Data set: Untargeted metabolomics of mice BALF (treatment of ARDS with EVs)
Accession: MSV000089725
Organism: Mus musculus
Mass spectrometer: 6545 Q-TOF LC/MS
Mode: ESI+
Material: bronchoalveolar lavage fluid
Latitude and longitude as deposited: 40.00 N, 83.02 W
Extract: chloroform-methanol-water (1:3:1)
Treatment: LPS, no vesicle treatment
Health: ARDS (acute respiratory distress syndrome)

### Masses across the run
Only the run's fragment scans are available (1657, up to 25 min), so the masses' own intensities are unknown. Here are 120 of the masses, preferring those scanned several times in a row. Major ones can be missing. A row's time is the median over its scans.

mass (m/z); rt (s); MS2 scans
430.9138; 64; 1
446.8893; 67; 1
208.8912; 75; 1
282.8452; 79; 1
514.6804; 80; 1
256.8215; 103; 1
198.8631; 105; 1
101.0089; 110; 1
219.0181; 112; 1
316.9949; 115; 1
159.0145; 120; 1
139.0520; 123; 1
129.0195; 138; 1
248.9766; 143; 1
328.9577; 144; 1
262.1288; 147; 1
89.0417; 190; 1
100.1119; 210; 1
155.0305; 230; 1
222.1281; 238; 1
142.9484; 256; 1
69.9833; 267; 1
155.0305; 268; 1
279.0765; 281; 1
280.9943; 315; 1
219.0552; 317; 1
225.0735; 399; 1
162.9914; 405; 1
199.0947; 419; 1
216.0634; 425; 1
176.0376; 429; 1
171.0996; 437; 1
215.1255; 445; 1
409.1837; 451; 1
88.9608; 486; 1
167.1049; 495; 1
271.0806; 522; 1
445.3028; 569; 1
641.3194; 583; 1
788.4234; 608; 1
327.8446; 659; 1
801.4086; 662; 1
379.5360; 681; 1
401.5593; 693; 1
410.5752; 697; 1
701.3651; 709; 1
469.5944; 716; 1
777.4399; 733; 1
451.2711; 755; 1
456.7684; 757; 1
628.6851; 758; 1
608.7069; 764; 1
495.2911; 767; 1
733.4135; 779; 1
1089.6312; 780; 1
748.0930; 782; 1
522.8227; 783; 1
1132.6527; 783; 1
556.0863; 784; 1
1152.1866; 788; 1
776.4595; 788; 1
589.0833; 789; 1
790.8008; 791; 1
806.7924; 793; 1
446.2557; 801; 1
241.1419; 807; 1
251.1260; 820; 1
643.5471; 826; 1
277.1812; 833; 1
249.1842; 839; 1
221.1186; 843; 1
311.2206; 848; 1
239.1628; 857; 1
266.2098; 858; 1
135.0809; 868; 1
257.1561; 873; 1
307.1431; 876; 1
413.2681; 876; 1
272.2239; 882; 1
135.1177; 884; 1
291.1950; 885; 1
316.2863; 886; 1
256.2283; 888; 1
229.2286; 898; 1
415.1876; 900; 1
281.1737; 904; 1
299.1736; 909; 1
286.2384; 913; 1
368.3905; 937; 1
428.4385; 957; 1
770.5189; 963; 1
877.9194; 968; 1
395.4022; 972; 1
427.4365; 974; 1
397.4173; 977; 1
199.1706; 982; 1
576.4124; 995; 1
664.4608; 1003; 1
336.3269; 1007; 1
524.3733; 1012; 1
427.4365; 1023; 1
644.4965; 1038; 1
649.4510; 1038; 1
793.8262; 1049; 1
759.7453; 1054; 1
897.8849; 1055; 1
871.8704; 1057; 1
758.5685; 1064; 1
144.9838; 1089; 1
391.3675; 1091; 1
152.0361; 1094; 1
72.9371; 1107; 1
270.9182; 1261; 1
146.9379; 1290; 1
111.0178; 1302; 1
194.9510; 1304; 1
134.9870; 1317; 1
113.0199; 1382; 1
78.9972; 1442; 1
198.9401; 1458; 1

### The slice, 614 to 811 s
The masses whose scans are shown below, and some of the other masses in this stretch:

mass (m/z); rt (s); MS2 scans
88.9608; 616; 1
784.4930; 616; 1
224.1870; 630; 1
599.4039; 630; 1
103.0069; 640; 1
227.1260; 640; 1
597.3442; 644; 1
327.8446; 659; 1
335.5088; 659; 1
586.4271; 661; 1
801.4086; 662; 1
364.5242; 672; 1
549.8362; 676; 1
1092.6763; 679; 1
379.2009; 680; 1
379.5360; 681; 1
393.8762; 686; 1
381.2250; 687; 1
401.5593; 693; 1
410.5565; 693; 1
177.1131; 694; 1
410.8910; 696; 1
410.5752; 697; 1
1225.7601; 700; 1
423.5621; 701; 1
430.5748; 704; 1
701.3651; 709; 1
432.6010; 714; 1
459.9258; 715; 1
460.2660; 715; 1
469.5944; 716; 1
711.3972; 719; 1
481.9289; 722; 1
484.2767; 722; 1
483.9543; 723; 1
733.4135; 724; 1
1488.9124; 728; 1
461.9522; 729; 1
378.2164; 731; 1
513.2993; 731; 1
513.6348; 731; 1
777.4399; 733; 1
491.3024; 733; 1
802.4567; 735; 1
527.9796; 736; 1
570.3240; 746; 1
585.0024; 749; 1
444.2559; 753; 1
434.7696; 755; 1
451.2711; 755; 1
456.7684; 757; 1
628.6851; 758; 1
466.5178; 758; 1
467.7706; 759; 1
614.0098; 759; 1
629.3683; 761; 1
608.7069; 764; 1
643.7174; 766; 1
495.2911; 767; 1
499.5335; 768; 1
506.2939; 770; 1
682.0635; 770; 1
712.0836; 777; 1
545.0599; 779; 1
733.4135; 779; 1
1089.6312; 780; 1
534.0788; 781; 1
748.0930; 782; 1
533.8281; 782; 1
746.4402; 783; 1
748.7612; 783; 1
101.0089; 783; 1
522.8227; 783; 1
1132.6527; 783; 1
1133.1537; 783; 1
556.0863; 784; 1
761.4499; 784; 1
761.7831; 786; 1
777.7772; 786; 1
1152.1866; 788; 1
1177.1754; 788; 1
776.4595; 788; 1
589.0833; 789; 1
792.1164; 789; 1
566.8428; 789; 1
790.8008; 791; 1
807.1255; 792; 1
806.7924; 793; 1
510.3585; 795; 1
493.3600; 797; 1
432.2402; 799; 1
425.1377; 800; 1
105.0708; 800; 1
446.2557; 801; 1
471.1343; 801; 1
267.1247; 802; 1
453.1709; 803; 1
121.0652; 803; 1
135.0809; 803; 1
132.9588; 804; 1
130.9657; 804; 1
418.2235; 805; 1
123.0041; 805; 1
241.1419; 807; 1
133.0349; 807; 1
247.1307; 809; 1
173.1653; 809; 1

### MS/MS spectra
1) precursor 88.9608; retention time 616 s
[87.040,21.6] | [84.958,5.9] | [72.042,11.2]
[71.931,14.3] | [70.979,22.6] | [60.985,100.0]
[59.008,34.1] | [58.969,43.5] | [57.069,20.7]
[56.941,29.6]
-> Reads as inorganic or metal-containing ion.

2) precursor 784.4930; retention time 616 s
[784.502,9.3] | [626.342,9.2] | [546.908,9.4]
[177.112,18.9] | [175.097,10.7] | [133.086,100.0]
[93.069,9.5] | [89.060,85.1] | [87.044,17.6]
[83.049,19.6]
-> C34H70O18, seen as [M+NH4]+; assigned to HO-PEG17-OH, OCCOCCOCCOCCOCCOCCOCCOCCOCCOCCOCCOCCOCCOCCOCCOCCOCCO.
Ranked candidates for C34H70O18 [M+NH4]+: HO-PEG17-OH, OCCOCCOCCOCCOCCOCCOCCOCCOCCOCCOCCOCCOCCOCCOCCOCCOCCO 100% | not listed 0%
Peaks: 83.049 = C5H7O+ | 87.044 = C4H7O2+ | 89.060 = C4H9O2+ (*CCOCCO) | 93.069 = C7H9+ | 133.086 = C6H13O3+ (*CCOCCOCCO) | 175.097 = C8H15O4+ | 177.112 = C8H17O4+ (*CCOCCOCCOCCO)

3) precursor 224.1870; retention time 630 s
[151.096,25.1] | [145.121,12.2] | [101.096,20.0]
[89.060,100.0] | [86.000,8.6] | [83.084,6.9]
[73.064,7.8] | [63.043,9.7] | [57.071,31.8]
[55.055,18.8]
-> C10H22O4, seen as [M+NH4]+; assigned to Triethylene glycol monobutyl ether, CCCCOCCOCCOCCO.
Ranked candidates for C10H22O4 [M+NH4]+: Triethylene glycol monobutyl ether, CCCCOCCOCCOCCO 94% | not listed 6%
Peaks: 55.055 = C4H7+ | 57.071 = C4H9+ (*CCCC) | 63.043 = C2H7O2+ | 73.064 = C4H9O+ (*OCCCC) | 89.060 = C4H9O2+ (*CCOCCO) | 101.096 = C6H13O+ (*CCOCCCC) | 145.121 = C8H17O2+ (*CCOCCOCCCC) | 151.096 = C6H15O4+ (*OCCOCCOCCO)

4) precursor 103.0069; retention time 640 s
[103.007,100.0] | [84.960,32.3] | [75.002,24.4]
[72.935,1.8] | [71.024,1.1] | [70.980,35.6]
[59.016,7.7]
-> Reads as inorganic or metal-containing ion.

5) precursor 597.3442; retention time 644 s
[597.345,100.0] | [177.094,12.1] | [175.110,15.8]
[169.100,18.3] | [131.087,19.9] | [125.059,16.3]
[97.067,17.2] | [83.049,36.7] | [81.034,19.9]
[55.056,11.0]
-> No confident match or formula.

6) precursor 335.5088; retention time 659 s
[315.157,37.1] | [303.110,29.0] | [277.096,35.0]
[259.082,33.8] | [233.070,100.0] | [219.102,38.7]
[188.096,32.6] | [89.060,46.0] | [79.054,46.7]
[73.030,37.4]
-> No annotation.

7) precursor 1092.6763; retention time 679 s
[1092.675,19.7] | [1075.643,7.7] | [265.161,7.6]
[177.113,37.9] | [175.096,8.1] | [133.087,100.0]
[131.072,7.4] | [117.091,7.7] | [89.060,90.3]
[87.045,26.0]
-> Tentatively OCCOCCOCCOCCOCCOCCOCCOCCOCCOCCOCCOCCOCCOCCOCCOCCOCCOCCOCCOCCOCCOCCOCCOCCO (C48H98O25, [M+NH4]+).
Ranked candidates for C48H98O25 [M+NH4]+: OCCOCCOCCOCCOCCOCCOCCOCCOCCOCCOCCOCCOCCOCCOCCOCCOCCOCCOCCOCCOCCOCCOCCOCCO 68% | not listed 32%
Peaks: 87.045 = C4H7O2+ | 89.060 = C4H9O2+ | 117.091 = C6H13O2+ | 131.072 = C6H11O3+ | 133.087 = C6H13O3+ | 175.096 = C8H15O4+ | 177.113 = C8H17O4+ | 1075.643 = C48H99O25+ (NH3 lost) | 1092.675 = precursor

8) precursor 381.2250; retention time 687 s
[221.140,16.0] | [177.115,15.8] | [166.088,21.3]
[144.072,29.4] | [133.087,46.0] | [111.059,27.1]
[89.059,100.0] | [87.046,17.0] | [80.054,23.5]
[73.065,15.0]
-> Unknown.

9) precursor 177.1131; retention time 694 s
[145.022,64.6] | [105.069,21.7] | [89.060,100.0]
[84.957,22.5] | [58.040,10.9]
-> Composition C8H17O4+; not identified further.
Peaks: 89.060 = C4H9O2+ (C4H8O2 lost) | 105.069 = C8H9+

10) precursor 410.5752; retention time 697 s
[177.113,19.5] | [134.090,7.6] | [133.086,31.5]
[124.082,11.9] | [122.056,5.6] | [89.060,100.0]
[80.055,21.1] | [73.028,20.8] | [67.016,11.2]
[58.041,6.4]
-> Unassigned.

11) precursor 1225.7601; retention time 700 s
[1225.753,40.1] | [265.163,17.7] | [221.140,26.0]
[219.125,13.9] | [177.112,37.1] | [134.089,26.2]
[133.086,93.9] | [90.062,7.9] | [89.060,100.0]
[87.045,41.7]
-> Tentative composition C54H114NO28+. The selected precursor is its M+1 isotope peak.

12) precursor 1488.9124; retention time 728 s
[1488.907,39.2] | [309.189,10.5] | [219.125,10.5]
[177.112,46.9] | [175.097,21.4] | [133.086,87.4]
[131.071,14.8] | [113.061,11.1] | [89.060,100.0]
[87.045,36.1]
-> No annotation.

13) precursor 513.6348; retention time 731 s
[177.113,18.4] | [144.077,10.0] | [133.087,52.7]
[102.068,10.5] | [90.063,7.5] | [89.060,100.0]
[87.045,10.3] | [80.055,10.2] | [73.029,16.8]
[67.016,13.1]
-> Unknown.

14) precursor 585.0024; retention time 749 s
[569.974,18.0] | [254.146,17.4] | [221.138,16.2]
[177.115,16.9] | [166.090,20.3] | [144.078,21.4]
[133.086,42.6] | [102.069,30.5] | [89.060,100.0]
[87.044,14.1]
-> Not annotated.

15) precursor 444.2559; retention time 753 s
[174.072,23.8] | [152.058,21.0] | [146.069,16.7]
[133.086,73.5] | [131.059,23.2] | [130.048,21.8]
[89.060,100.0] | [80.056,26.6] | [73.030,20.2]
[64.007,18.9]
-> No confident match or formula.

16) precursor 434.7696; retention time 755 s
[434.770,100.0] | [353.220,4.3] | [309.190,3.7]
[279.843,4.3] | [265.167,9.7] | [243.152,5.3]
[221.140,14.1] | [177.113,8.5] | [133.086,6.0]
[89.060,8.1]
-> Unknown.

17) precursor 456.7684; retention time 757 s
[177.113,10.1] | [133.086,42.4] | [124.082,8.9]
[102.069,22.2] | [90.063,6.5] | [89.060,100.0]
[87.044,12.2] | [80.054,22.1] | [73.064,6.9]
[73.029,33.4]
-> No confident match or formula.

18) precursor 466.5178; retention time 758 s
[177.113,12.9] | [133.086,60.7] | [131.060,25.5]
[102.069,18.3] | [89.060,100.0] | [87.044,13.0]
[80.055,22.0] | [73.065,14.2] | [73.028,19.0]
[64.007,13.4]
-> Unknown.

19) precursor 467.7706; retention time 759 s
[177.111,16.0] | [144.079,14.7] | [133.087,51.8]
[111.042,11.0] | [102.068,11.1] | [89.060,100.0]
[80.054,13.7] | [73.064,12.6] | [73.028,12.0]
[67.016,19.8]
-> Unassigned.

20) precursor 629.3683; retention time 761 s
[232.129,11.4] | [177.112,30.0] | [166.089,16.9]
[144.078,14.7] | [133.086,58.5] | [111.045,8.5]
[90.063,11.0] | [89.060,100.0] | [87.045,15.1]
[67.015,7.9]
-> No confident match or formula.

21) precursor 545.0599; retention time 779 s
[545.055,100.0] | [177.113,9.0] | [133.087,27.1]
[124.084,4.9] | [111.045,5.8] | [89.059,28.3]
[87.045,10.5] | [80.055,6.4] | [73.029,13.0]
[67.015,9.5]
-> Unknown.

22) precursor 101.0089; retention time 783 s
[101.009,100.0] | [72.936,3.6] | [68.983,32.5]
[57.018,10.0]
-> Reads as inorganic or metal-containing ion. A better scan would help confirm this.

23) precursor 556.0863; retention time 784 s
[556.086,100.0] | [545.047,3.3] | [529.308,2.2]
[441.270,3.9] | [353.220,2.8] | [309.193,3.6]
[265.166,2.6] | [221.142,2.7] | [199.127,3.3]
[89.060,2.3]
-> No confident match or formula.

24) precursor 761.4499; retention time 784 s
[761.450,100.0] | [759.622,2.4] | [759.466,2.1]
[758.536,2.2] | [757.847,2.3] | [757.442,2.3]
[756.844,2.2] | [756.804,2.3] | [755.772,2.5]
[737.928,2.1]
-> No confident match or formula.

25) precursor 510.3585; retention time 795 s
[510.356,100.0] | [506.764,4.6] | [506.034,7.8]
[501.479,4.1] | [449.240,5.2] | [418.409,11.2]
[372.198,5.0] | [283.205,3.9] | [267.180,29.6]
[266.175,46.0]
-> Formula candidates: C25H53NO7P+ 0.23.

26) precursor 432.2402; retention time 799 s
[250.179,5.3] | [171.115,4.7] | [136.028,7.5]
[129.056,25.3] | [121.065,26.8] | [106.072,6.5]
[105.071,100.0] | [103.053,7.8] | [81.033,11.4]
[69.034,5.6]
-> Composition C24H34NO6+; not identified further.
Peaks: 69.034 = C4H5O+ | 81.033 = C5H5O+ | 105.071 = C8H9+ | 121.065 = C8H9O+ | 250.179 = C15H24NO2+

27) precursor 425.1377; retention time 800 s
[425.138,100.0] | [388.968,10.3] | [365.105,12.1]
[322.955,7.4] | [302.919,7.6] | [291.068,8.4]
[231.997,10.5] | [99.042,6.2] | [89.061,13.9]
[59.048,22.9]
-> Tentative composition C22H26KO6+. This ion alone may not settle the call.

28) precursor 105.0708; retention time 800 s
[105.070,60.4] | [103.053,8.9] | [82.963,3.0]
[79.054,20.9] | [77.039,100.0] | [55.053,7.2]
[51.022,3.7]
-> Composition C8H9+; not identified further. May be an in-source fragment.
Peaks: 77.039 = C6H5+ (C2H4 lost) | 79.054 = C6H7+ (C2H2 lost) | 105.070 = precursor

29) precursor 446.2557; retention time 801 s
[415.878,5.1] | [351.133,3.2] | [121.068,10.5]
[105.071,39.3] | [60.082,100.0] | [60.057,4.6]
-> Unknown.

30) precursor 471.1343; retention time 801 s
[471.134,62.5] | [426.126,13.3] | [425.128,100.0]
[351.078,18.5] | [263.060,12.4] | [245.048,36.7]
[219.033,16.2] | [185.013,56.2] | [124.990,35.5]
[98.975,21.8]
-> Formula candidates: C22H23N4O6S+ 0.10. Precursor loses CH2O2 to 425.128.

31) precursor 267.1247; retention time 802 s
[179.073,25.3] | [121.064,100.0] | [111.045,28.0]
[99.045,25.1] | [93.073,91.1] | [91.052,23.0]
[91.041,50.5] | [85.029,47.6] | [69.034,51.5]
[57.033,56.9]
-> Not annotated.

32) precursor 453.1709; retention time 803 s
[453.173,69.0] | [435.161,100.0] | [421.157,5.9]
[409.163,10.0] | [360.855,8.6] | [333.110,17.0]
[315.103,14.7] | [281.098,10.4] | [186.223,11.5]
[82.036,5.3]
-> Formula candidates: C21H29N2O7S+ 0.19. Precursor loses H2O to 435.161.

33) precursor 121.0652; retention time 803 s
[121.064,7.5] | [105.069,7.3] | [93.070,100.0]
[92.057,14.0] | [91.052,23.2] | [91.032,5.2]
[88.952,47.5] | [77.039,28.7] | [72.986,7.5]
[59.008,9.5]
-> Tentative composition C8H9O+. A better scan would help confirm this.
Peaks: 77.039 = C6H5+ (C2H4O lost) | 93.070 = C7H9+ (CO lost) | 121.064 = precursor

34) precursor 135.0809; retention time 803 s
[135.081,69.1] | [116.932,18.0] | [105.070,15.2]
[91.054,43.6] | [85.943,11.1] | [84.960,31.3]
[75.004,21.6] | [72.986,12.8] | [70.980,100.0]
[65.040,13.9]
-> Tentative composition C9H11O+. A better scan would help confirm this. Much of the strong signal is not assigned to this ion.

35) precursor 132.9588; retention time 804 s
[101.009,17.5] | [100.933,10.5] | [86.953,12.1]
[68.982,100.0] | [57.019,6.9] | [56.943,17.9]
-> Reads as inorganic or metal-containing ion.

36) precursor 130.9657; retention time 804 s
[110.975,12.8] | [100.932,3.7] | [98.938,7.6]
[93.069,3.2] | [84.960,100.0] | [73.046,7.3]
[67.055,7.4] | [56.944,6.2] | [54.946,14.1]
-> Reads as inorganic or metal-containing ion.

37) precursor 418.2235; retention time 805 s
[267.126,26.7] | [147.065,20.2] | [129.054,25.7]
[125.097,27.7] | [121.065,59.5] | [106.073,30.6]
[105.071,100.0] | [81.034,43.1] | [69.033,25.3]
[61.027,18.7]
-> Tentative composition C23H32NO6+. A better scan would help confirm this.
Peaks: 69.033 = C4H5O+ | 81.034 = C5H5O+ | 105.071 = C8H9+ | 121.065 = C8H9O+ | 125.097 = C8H13O+ | 129.054 = C6H9O3+ | 147.065 = C6H11O4+

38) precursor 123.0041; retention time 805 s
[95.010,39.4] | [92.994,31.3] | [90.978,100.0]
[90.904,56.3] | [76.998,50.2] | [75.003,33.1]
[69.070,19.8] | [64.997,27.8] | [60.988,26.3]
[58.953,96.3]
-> Reads as inorganic or metal-containing ion. A better scan would help confirm this.

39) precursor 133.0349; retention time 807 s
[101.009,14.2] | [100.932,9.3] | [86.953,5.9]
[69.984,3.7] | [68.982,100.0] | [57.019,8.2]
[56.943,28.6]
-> Likely magnesium adduct ion: MgC3H9O4+.

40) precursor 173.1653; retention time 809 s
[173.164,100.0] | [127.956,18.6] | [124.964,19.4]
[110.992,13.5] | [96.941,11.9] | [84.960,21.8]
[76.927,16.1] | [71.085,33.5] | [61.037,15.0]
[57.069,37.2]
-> Tentative composition C9H21N2O+.

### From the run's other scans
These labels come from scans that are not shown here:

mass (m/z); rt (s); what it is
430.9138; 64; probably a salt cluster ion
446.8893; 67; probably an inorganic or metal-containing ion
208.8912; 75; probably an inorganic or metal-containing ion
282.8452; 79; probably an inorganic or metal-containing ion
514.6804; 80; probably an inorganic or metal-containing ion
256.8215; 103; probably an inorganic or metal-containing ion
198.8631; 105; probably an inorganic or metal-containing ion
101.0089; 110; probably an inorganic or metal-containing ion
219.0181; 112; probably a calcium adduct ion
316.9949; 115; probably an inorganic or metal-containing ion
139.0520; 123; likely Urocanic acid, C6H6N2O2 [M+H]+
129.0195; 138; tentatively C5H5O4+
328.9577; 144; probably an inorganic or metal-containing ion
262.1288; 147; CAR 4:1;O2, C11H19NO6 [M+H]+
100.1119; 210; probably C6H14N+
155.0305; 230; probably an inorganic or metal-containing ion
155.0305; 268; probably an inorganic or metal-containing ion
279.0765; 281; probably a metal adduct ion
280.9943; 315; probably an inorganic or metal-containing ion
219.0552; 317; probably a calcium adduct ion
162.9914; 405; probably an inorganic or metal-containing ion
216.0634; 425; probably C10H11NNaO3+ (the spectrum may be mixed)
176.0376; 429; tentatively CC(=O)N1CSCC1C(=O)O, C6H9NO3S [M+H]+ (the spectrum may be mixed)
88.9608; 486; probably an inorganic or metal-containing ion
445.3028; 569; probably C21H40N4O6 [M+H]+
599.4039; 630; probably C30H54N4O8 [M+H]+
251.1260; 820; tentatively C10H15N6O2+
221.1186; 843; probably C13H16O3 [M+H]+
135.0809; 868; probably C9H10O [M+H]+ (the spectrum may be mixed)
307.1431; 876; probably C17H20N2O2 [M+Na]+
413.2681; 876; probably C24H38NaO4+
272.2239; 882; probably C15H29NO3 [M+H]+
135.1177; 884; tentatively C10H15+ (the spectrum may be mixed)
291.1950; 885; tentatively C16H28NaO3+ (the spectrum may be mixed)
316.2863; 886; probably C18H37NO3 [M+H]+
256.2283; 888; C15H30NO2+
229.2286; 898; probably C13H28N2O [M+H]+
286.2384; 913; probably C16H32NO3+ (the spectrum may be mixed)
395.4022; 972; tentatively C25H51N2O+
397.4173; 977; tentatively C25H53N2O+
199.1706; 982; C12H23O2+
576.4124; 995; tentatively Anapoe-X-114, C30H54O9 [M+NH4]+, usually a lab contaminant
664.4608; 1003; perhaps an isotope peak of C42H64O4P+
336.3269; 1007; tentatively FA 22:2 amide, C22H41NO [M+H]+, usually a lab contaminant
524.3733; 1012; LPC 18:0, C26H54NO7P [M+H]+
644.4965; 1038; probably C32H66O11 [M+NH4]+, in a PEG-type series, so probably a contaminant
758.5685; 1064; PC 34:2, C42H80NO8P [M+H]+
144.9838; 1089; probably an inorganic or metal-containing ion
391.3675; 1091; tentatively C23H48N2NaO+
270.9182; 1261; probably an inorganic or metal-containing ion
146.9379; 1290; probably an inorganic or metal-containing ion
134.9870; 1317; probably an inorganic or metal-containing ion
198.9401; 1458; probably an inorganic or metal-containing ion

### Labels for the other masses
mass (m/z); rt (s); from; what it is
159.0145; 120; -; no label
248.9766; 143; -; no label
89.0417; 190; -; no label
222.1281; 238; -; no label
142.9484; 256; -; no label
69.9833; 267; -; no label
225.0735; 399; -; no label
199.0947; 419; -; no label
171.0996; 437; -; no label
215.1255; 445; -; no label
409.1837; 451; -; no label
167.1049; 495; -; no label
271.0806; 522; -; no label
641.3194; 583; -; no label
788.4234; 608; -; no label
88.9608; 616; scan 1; probably an inorganic or metal-containing ion
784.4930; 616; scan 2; HO-PEG17-OH, C34H70O18 [M+NH4]+, usually a lab contaminant
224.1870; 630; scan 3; Triethylene glycol monobutyl ether, C10H22O4 [M+NH4]+, usually a lab contaminant
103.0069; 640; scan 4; probably an inorganic or metal-containing ion
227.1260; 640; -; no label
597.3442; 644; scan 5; no label
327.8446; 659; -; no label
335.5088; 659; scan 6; no label
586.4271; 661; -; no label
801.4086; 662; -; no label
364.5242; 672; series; likely an ethoxylated polymer, one of a series 44.026 Da apart in neutral mass
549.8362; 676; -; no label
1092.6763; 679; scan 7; tentatively OCCOCCOCCOCCOCCOCCOCCOCCOCCOCCOCCOCCOCCOCCOCCOCCOCCOCCOCCOCCOCCOCCOCCOCCO, C48H98O25 [M+NH4]+, usually a lab contaminant
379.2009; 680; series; likely an ethoxylated polymer, one of a series 44.026 Da apart in neutral mass
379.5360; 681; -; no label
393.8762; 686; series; likely an ethoxylated polymer, one of a series 44.026 Da apart in neutral mass
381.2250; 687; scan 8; no label
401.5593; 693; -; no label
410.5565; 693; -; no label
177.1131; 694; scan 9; C8H17O4+
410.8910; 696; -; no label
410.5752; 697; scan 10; no label
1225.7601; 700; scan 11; perhaps an isotope peak of C54H114NO28+
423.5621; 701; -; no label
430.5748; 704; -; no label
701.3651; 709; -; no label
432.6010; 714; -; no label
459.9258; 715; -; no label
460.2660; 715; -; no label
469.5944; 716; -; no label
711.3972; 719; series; likely an ethoxylated polymer, one of a series 44.026 Da apart in neutral mass
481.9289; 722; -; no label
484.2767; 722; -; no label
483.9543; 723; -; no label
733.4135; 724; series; likely an ethoxylated polymer, one of a series 44.026 Da apart in neutral mass
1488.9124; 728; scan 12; no label
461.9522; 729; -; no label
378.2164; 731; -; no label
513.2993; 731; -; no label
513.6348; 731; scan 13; no label
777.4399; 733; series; likely an ethoxylated polymer, one of a series 44.026 Da apart in neutral mass
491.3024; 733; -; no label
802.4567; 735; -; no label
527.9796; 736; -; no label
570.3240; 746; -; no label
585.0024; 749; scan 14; no label
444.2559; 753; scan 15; no label
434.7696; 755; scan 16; no label
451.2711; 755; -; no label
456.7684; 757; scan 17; no label
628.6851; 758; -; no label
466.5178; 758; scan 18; no label
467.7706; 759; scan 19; no label
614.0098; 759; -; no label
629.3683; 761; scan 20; no label
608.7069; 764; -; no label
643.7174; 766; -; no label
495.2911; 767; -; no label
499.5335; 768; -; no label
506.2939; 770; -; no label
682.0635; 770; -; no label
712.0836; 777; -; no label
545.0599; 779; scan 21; no label
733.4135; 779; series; likely an ethoxylated polymer, one of a series 44.026 Da apart in neutral mass
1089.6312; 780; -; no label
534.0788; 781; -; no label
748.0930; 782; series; likely an ethoxylated polymer, one of a series 44.026 Da apart in neutral mass
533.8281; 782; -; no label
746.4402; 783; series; likely an ethoxylated polymer, one of a series 44.026 Da apart in neutral mass
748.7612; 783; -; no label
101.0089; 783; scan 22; probably an inorganic or metal-containing ion
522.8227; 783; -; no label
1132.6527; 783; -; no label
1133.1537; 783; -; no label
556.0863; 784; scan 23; no label
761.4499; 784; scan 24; no label
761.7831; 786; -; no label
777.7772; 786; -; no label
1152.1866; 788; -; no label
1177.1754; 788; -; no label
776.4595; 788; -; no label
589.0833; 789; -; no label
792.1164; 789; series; likely an ethoxylated polymer, one of a series 44.026 Da apart in neutral mass
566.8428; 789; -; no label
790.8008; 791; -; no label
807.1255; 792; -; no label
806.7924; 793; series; likely an ethoxylated polymer, one of a series 44.026 Da apart in neutral mass
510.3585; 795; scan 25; no label
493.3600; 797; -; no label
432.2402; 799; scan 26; C24H34NO6+
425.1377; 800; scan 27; tentatively C22H26KO6+
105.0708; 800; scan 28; C8H9+
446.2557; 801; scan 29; no label
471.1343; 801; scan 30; no label
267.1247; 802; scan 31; no label
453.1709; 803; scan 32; no label
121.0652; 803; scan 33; tentatively C8H9O+
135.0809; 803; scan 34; tentatively C9H11O+ (the spectrum may be mixed)
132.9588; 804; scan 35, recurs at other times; probably an inorganic or metal-containing ion (perhaps background, or a peak's tail)
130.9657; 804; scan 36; probably an inorganic or metal-containing ion
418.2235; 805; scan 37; tentatively C23H32NO6+
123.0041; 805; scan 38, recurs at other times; probably an inorganic or metal-containing ion (perhaps background, or a peak's tail)
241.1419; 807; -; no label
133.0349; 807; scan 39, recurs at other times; probably a magnesium adduct ion (perhaps background, or a peak's tail)
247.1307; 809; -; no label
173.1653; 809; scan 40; tentatively C9H21N2O+
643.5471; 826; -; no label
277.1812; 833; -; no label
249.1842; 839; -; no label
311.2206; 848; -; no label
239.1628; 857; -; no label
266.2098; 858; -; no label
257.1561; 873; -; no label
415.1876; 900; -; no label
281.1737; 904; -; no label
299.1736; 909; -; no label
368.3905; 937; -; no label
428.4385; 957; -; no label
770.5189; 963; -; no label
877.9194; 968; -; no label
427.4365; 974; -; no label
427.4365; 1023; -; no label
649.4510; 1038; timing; probably [M+Na]+ of the molecule that gives 644.4965 (C32H66O11), in a PEG-type series, so probably a contaminant
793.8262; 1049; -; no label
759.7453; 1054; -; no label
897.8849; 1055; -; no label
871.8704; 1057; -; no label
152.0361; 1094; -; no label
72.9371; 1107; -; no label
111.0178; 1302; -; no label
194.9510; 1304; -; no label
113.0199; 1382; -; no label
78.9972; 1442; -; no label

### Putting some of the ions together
- At 1038 s, 2 masses probably come from one molecule, C32H66O11, in a PEG-type series, so probably a contaminant: 644.4965 [M+NH4]+ and 649.4510 [M+Na]+.